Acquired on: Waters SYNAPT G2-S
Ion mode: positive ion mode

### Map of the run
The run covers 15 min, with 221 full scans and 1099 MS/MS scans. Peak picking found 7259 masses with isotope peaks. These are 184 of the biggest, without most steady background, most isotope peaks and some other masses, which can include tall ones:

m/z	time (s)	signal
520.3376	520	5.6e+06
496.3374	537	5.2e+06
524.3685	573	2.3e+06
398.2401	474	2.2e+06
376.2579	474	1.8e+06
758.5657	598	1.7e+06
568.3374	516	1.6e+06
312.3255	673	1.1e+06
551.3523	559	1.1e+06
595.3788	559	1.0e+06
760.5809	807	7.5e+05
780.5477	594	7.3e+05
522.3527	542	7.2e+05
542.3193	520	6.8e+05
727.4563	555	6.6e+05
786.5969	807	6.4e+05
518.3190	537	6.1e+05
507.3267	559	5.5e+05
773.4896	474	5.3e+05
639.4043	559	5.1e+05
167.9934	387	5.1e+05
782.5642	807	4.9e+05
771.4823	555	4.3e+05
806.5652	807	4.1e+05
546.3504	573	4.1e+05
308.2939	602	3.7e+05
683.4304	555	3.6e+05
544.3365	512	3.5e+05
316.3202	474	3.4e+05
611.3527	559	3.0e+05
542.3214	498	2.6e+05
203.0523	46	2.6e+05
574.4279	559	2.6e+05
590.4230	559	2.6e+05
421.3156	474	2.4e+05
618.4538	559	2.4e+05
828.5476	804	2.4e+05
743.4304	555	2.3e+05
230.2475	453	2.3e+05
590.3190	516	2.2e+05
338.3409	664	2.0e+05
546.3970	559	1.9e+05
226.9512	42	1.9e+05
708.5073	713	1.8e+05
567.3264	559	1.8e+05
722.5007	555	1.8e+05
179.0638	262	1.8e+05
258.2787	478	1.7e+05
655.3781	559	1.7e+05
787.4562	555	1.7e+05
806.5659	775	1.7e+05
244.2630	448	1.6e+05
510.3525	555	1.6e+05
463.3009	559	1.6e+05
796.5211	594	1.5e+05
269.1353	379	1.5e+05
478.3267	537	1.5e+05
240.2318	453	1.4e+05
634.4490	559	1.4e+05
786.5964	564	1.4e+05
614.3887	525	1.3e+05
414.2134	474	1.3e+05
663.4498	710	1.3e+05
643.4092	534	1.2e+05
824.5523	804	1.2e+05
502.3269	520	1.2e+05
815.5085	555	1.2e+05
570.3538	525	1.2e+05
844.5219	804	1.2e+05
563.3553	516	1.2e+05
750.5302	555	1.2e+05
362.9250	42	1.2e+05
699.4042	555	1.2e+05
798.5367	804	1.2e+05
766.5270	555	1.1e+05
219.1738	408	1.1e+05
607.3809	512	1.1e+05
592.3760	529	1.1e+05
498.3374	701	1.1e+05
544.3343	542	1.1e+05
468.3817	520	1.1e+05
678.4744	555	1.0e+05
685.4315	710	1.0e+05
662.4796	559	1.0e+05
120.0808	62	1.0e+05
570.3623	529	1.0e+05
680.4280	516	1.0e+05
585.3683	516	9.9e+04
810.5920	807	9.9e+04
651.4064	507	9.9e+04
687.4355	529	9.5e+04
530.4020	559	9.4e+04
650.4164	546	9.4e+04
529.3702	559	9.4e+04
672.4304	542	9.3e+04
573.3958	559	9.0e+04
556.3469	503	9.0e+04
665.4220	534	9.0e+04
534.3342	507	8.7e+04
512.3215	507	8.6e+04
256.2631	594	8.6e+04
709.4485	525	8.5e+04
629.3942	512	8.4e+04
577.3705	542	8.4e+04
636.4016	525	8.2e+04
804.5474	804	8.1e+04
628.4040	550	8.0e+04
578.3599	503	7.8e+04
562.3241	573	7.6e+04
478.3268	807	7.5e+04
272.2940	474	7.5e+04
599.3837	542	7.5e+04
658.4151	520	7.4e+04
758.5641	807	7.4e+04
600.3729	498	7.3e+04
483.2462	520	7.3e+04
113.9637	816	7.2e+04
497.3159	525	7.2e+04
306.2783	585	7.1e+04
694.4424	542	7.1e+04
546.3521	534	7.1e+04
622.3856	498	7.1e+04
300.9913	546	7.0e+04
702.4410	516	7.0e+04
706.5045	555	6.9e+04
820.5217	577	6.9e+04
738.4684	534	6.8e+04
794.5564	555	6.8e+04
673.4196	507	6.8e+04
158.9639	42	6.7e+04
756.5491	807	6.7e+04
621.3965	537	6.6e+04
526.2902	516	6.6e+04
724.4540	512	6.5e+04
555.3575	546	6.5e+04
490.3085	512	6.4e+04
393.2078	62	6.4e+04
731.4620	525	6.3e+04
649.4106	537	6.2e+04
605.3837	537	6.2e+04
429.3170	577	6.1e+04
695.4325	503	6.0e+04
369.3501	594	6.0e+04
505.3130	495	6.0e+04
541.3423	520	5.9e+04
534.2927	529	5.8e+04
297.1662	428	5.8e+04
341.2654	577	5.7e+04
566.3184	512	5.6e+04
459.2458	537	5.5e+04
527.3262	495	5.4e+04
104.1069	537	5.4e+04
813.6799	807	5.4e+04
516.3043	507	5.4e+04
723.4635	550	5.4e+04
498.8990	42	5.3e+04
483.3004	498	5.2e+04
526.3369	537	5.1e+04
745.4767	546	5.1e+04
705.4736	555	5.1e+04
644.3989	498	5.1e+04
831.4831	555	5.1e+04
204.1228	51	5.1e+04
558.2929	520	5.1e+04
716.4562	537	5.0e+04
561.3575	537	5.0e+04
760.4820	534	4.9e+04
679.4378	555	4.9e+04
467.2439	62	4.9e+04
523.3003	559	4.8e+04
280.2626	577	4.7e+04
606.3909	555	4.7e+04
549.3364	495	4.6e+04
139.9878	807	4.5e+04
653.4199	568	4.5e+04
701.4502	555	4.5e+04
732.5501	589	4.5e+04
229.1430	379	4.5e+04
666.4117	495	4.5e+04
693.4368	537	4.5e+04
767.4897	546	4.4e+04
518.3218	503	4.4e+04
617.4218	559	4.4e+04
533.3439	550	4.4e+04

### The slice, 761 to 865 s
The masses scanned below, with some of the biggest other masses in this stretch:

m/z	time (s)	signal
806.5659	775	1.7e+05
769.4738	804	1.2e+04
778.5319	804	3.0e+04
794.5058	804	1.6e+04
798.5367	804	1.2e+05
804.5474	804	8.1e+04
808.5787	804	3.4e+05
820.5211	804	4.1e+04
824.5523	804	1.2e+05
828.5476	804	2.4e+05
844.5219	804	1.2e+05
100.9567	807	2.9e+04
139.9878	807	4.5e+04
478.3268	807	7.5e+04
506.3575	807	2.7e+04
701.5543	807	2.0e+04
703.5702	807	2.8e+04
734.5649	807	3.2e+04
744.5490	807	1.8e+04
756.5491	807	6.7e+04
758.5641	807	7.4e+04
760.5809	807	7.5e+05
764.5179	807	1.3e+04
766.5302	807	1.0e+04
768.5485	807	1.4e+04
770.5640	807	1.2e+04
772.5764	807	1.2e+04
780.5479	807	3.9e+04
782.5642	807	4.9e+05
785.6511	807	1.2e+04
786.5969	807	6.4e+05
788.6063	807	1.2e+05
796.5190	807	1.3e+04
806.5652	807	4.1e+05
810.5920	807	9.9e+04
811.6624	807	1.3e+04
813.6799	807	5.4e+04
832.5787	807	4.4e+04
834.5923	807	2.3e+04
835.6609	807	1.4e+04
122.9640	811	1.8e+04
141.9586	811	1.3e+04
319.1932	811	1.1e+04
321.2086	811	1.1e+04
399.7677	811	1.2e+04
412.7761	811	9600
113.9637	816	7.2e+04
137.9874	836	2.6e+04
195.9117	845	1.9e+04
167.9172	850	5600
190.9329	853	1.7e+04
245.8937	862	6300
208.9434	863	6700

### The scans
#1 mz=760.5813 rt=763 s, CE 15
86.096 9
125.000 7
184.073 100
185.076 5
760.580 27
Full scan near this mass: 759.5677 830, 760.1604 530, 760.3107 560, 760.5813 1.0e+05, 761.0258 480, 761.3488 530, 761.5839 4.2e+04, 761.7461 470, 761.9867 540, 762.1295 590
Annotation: phosphatidylcholine; PC 34:1; C42H82NO8P; [M+H]+.
Peaks:
- 86.096 C5H12N+
- 125.000 C2H6O4P+
- 184.073 C5H15NO4P+
- 760.580 C42H83NO8P+ (precursor)

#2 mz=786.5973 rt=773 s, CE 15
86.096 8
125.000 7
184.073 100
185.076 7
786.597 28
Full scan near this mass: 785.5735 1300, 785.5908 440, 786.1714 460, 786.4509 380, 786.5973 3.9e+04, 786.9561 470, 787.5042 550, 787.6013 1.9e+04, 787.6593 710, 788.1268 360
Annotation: Fragments are those of a phosphatidylcholine. Mass fits PC 36:2, C44H84NO8P, as [M+H]+.
Peaks:
- 86.096 C5H12N+
- 125.000 C2H6O4P+
- 184.073 C5H15NO4P+
- 786.597 C44H85NO8P+ (precursor)

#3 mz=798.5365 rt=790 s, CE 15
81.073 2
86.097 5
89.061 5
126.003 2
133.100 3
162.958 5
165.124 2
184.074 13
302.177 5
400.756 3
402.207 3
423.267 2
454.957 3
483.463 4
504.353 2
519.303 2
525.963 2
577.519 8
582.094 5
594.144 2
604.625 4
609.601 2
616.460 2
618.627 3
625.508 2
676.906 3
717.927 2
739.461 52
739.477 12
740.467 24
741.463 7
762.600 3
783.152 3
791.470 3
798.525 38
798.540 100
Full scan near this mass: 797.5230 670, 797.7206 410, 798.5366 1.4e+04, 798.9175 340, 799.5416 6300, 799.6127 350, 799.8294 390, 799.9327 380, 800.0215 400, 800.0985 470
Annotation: This mass peaks at the same time as that of scan 1, and the two masses fit one molecule, C42H82NO8P, as [M+H]+ there and [M+K]+ here. The ion is then C42H82KNO8P+.

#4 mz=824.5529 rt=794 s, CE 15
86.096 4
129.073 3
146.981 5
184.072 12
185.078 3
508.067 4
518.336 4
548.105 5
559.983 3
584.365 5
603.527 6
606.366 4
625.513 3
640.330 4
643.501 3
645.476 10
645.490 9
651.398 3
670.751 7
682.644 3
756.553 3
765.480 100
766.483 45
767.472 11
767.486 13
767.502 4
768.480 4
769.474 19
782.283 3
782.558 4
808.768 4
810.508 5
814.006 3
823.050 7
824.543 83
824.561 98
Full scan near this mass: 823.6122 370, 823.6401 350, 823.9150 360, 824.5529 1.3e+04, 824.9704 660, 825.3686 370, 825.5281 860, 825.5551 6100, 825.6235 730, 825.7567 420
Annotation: This mass peaks at the same time as that of scan 2, and together they fit one molecule, C44H84NO8P, as [M+H]+ there and [M+K]+ here. A weak lead: PC 36:2, C44H84NO8P, [M+K]+. This ion alone may not settle the call. (p = 0.66).
Peaks:
- 518.336 C25H54KNO5P+
- 645.476 C38H71KO3P+
- 765.480 C41H75KO8P+
- 767.502 C41H77KO8P+
- 824.561 C44H84KNO8P+ (precursor)

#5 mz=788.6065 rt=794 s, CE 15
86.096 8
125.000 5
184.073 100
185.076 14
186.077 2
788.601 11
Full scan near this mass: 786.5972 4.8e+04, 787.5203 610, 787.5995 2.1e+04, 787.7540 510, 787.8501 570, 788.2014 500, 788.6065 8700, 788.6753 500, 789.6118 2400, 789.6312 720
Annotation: Best ion formula, uncertain: C44H85NO8P+. The selected precursor is its M+2 isotope peak. (p = 0.85) The spectrum may be mixed.

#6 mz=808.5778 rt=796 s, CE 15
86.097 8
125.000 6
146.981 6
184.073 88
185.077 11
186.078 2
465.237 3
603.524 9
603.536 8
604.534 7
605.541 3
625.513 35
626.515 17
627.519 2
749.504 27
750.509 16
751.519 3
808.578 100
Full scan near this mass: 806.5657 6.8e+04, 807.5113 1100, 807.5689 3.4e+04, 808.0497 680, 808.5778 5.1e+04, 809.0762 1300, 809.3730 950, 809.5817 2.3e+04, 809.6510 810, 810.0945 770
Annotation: This mass peaks at the same time as that of scan 2, and together they fit one molecule, C44H84NO8P, as [M+H]+ there and [M+Na]+ here. From this scan alone: Losses from the precursor: C3H9N to 749.504. No formula scored well. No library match.

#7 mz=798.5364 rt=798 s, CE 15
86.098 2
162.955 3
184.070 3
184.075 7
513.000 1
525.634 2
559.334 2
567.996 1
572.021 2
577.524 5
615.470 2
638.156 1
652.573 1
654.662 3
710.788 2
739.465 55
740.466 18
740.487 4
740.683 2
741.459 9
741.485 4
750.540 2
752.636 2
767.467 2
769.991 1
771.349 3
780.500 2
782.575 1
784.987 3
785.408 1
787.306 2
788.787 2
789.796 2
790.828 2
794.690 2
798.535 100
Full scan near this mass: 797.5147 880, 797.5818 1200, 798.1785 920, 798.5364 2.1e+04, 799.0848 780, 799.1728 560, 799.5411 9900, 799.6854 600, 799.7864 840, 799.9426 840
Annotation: This mass peaks at the same time as that of scan 1, and together they fit one molecule, C42H82NO8P, as [M+H]+ there and [M+K]+ here. From this scan alone: Losses from the precursor: C3H9N to 739.465. No formula scored well. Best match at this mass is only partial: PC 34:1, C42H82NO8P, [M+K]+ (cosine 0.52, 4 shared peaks).

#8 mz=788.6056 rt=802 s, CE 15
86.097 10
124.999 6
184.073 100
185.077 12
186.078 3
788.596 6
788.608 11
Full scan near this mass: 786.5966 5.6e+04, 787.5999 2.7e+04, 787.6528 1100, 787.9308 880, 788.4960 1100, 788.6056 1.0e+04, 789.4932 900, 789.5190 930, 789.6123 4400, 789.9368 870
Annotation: Best ion formula, uncertain: C44H85NO8P+. The selected precursor is its M+2 isotope peak. (p = 0.87) The spectrum may be mixed.

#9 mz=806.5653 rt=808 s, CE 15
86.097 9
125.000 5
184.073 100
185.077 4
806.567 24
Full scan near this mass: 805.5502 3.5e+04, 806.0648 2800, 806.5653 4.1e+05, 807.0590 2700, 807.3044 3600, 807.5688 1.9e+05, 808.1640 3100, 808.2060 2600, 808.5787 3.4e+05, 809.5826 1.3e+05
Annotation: Fragments are those of a phosphatidylcholine. Mass fits PC 38:6, C46H80NO8P, as [M+H]+.
Peaks:
- 86.097 C5H12N+
- 125.000 C2H6O4P+
- 184.073 C5H15NO4P+
- 806.567 C46H81NO8P+ (precursor)

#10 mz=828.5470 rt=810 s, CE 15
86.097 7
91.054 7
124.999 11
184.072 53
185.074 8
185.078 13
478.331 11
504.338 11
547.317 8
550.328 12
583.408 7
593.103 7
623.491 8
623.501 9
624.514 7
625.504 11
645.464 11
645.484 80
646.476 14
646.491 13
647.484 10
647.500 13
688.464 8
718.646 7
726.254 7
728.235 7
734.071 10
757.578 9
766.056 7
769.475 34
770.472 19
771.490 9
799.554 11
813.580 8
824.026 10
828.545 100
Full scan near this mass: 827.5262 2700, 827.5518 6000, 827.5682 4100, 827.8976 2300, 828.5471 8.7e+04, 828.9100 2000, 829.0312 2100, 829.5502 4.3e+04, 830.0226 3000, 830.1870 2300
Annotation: Elutes with scan 9, and together they fit one molecule, C46H80NO8P, as [M+H]+ there and [M+Na]+ here. Going by this scan only: Losses from the precursor: C3H9N to 769.475. No formula scored well. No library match.

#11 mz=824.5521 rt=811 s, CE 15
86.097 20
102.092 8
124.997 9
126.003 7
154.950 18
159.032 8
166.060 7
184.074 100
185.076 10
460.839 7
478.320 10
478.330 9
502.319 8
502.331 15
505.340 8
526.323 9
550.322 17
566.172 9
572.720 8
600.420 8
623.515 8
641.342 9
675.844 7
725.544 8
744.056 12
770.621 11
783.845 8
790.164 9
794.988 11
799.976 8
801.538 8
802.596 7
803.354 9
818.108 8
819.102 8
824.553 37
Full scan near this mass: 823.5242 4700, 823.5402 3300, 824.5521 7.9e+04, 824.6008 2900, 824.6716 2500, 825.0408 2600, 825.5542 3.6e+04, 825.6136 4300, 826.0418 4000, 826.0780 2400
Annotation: This mass peaks at the same time as that of scan 2, and together they fit one molecule, C44H84NO8P, as [M+H]+ there and [M+K]+ here. Probably PC 36:2, C44H84NO8P, as [M+K]+. This ion alone may not settle the call. (p = 0.75).
Peaks:
- 86.097 C5H12N+
- 102.092 C5H12NO+
- 505.340 C25H55KO5P+
- 550.322 C29H52KO5P+•
- 600.420 C31H64KNO5P+
- 824.553 C44H84KNO8P+ (precursor)

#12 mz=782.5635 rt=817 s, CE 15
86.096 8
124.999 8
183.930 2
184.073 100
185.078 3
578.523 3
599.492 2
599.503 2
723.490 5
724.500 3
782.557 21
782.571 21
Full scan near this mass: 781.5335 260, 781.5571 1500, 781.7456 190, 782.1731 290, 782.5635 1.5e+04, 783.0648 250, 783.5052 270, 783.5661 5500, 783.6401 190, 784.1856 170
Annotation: This mass peaks at the same time as that of scan 1, and together they fit one molecule, C42H82NO8P, as [M+H]+ there and [M+Na]+ here. That would make the ion C42H82NNaO8P+.
Peaks:
- 86.096 C5H12N+
- 723.490 C39H73NaO8P+
- 782.571 C42H82NNaO8P+ (precursor)

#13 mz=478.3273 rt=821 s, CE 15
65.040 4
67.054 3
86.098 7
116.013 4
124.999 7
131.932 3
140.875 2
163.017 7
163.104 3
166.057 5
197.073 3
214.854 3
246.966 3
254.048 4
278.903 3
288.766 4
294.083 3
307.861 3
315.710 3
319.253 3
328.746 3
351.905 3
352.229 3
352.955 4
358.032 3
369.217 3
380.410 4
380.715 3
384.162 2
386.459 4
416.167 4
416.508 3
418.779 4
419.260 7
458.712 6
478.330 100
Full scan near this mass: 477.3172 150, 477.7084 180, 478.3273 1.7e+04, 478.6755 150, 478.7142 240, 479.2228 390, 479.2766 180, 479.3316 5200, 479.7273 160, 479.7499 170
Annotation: A weak lead: LPC 16:0, C24H50NO7P, [M+H-H2O]+.

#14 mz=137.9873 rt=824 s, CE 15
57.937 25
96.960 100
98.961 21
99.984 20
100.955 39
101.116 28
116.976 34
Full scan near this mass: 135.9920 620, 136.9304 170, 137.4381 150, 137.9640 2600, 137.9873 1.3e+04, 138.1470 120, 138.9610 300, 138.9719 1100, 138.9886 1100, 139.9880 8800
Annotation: Likely inorganic or metal-containing ion. A better scan would help confirm this. (p = 0.78)

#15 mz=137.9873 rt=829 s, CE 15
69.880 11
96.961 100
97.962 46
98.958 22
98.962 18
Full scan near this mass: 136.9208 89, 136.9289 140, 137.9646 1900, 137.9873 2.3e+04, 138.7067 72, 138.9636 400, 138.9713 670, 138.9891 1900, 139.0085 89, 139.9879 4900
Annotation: Likely inorganic or metal-containing ion. A better scan would help confirm this. (p = 0.78)

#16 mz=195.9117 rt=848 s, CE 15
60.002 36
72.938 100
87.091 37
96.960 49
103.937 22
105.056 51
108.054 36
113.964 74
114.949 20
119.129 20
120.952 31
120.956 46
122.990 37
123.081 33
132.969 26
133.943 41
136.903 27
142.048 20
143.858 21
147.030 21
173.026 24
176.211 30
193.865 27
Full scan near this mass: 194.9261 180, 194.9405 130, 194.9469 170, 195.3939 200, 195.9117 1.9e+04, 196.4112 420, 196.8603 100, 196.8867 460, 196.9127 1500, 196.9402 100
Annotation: No formula scored well. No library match.

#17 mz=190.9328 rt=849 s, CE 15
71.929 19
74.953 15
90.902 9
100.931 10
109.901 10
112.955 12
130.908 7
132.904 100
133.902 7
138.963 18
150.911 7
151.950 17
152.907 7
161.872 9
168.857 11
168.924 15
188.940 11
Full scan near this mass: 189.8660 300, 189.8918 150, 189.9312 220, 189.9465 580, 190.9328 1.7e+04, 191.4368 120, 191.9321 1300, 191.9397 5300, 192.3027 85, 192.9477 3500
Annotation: Likely inorganic or metal-containing ion. A better scan would help confirm this. (p = 0.76)

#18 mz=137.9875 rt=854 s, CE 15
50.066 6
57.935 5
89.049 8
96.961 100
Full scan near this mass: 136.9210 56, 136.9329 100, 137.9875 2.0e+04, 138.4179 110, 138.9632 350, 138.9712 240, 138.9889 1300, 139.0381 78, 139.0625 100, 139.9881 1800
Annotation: Likely inorganic or metal-containing ion. A better scan would help confirm this. (p = 0.78)

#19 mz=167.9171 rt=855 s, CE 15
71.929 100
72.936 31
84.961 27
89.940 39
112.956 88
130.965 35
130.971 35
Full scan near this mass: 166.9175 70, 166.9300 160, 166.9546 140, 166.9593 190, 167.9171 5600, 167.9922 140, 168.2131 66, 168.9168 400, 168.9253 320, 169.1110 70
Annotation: Likely inorganic or metal-containing ion. (p = 0.80)

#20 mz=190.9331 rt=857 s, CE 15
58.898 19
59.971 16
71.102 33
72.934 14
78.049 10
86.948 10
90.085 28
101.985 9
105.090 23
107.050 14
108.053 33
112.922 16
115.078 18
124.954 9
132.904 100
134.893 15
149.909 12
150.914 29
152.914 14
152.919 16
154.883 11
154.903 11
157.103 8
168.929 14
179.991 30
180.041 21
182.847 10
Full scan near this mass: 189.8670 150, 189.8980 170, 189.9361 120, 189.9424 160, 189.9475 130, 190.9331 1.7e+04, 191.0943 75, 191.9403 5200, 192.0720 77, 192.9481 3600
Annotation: No formula scored well. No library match.

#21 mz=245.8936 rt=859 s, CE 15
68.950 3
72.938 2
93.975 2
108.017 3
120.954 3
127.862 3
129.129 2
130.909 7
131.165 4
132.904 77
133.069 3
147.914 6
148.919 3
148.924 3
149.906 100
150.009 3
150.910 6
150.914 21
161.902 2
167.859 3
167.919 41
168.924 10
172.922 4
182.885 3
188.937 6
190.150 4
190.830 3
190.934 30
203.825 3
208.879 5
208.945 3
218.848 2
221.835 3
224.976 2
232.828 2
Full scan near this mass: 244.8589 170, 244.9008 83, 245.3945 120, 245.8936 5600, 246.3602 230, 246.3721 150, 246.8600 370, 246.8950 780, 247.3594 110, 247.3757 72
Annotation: Likely inorganic or metal-containing ion. (p = 0.80)

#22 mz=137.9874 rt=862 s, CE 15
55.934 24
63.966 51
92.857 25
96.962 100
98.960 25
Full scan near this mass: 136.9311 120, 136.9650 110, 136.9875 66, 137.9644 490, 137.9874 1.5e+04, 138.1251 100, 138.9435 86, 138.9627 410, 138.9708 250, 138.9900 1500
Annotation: Likely inorganic or metal-containing ion. A better scan would help confirm this. (p = 0.78)

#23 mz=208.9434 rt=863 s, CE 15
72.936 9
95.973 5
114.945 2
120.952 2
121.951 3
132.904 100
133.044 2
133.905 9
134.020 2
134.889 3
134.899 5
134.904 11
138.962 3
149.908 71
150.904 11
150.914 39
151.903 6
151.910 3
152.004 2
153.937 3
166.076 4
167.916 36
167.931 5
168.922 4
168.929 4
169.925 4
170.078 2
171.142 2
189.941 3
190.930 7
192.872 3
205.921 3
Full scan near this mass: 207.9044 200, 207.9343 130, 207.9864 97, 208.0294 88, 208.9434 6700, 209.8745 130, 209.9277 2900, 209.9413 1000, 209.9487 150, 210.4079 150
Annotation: Likely inorganic or metal-containing ion. (p = 0.80)

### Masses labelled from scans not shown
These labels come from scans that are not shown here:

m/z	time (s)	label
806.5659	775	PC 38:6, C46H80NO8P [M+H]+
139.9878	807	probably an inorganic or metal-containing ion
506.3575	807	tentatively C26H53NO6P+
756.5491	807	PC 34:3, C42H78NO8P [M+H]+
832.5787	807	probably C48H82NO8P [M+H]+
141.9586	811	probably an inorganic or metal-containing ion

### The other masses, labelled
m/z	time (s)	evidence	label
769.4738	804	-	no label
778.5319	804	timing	probably [M+Na]+ of the molecule that gives 756.5491 (PC 34:3)
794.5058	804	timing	probably [M+K]+ of the molecule that gives 756.5491 (PC 34:3)
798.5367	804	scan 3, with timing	probably [M+K]+ of the molecule that gives 760.5809 (PC 34:1)
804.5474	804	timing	probably [M+2Na-H]+ of the molecule that gives 760.5809 (PC 34:1)
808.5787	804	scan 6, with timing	probably [M+Na]+ of the molecule that gives 786.5969 (PC 36:2)
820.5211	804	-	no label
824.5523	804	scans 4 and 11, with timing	probably [M+K]+ of the molecule that gives 786.5969 (PC 36:2)
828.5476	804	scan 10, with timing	probably [M+Na]+ of the molecule that gives 806.5652 (PC 38:6)
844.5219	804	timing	probably [M+K]+ of the molecule that gives 806.5652 (PC 38:6)
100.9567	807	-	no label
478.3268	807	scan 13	tentatively LPC 16:0, C24H50NO7P [M+H-H2O]+
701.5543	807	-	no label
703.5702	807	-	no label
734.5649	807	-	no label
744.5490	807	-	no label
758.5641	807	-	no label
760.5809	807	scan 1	PC 34:1, C42H82NO8P [M+H]+
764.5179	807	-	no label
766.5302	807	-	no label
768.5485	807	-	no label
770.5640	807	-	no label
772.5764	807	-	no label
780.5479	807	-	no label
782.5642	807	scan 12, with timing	probably [M+Na]+ of the molecule that gives 760.5809 (PC 34:1)
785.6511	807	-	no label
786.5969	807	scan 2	PC 36:2, C44H84NO8P [M+H]+
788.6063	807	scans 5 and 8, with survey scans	probably an isotope peak of 786.5969
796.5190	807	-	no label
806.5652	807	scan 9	PC 38:6, C46H80NO8P [M+H]+
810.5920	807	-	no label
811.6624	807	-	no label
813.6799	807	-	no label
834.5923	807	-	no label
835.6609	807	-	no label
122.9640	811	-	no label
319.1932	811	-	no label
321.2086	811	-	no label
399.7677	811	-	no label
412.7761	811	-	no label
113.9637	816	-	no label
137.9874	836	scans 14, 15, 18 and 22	probably an inorganic or metal-containing ion
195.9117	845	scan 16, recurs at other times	no label (perhaps background, or a peak's tail)
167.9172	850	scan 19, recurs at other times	probably an inorganic or metal-containing ion (perhaps background, or a peak's tail)
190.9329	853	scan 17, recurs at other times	probably an inorganic or metal-containing ion (perhaps background, or a peak's tail)
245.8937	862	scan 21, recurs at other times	probably an inorganic or metal-containing ion (perhaps background, or a peak's tail)
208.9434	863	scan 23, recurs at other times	probably an inorganic or metal-containing ion (perhaps background, or a peak's tail)

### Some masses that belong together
- At 807 s, 4 masses probably come from one molecule, PC 34:1 (C42H82NO8P): 760.5809 [M+H]+, 782.5642 [M+Na]+, 798.5367 [M+K]+ and 804.5474 [M+2Na-H]+.
- At 807 s, 3 masses probably come from one molecule, PC 36:2 (C44H84NO8P): 786.5969 [M+H]+, 808.5787 [M+Na]+ and 824.5523 [M+K]+.
- At 807 s, 3 masses probably come from one molecule, PC 38:6 (C46H80NO8P): 806.5652 [M+H]+, 828.5476 [M+Na]+ and 844.5219 [M+K]+.
- At 807 s, 3 masses probably come from one molecule, PC 34:3 (C42H78NO8P): 756.5491 [M+H]+, 778.5319 [M+Na]+ and 794.5058 [M+K]+.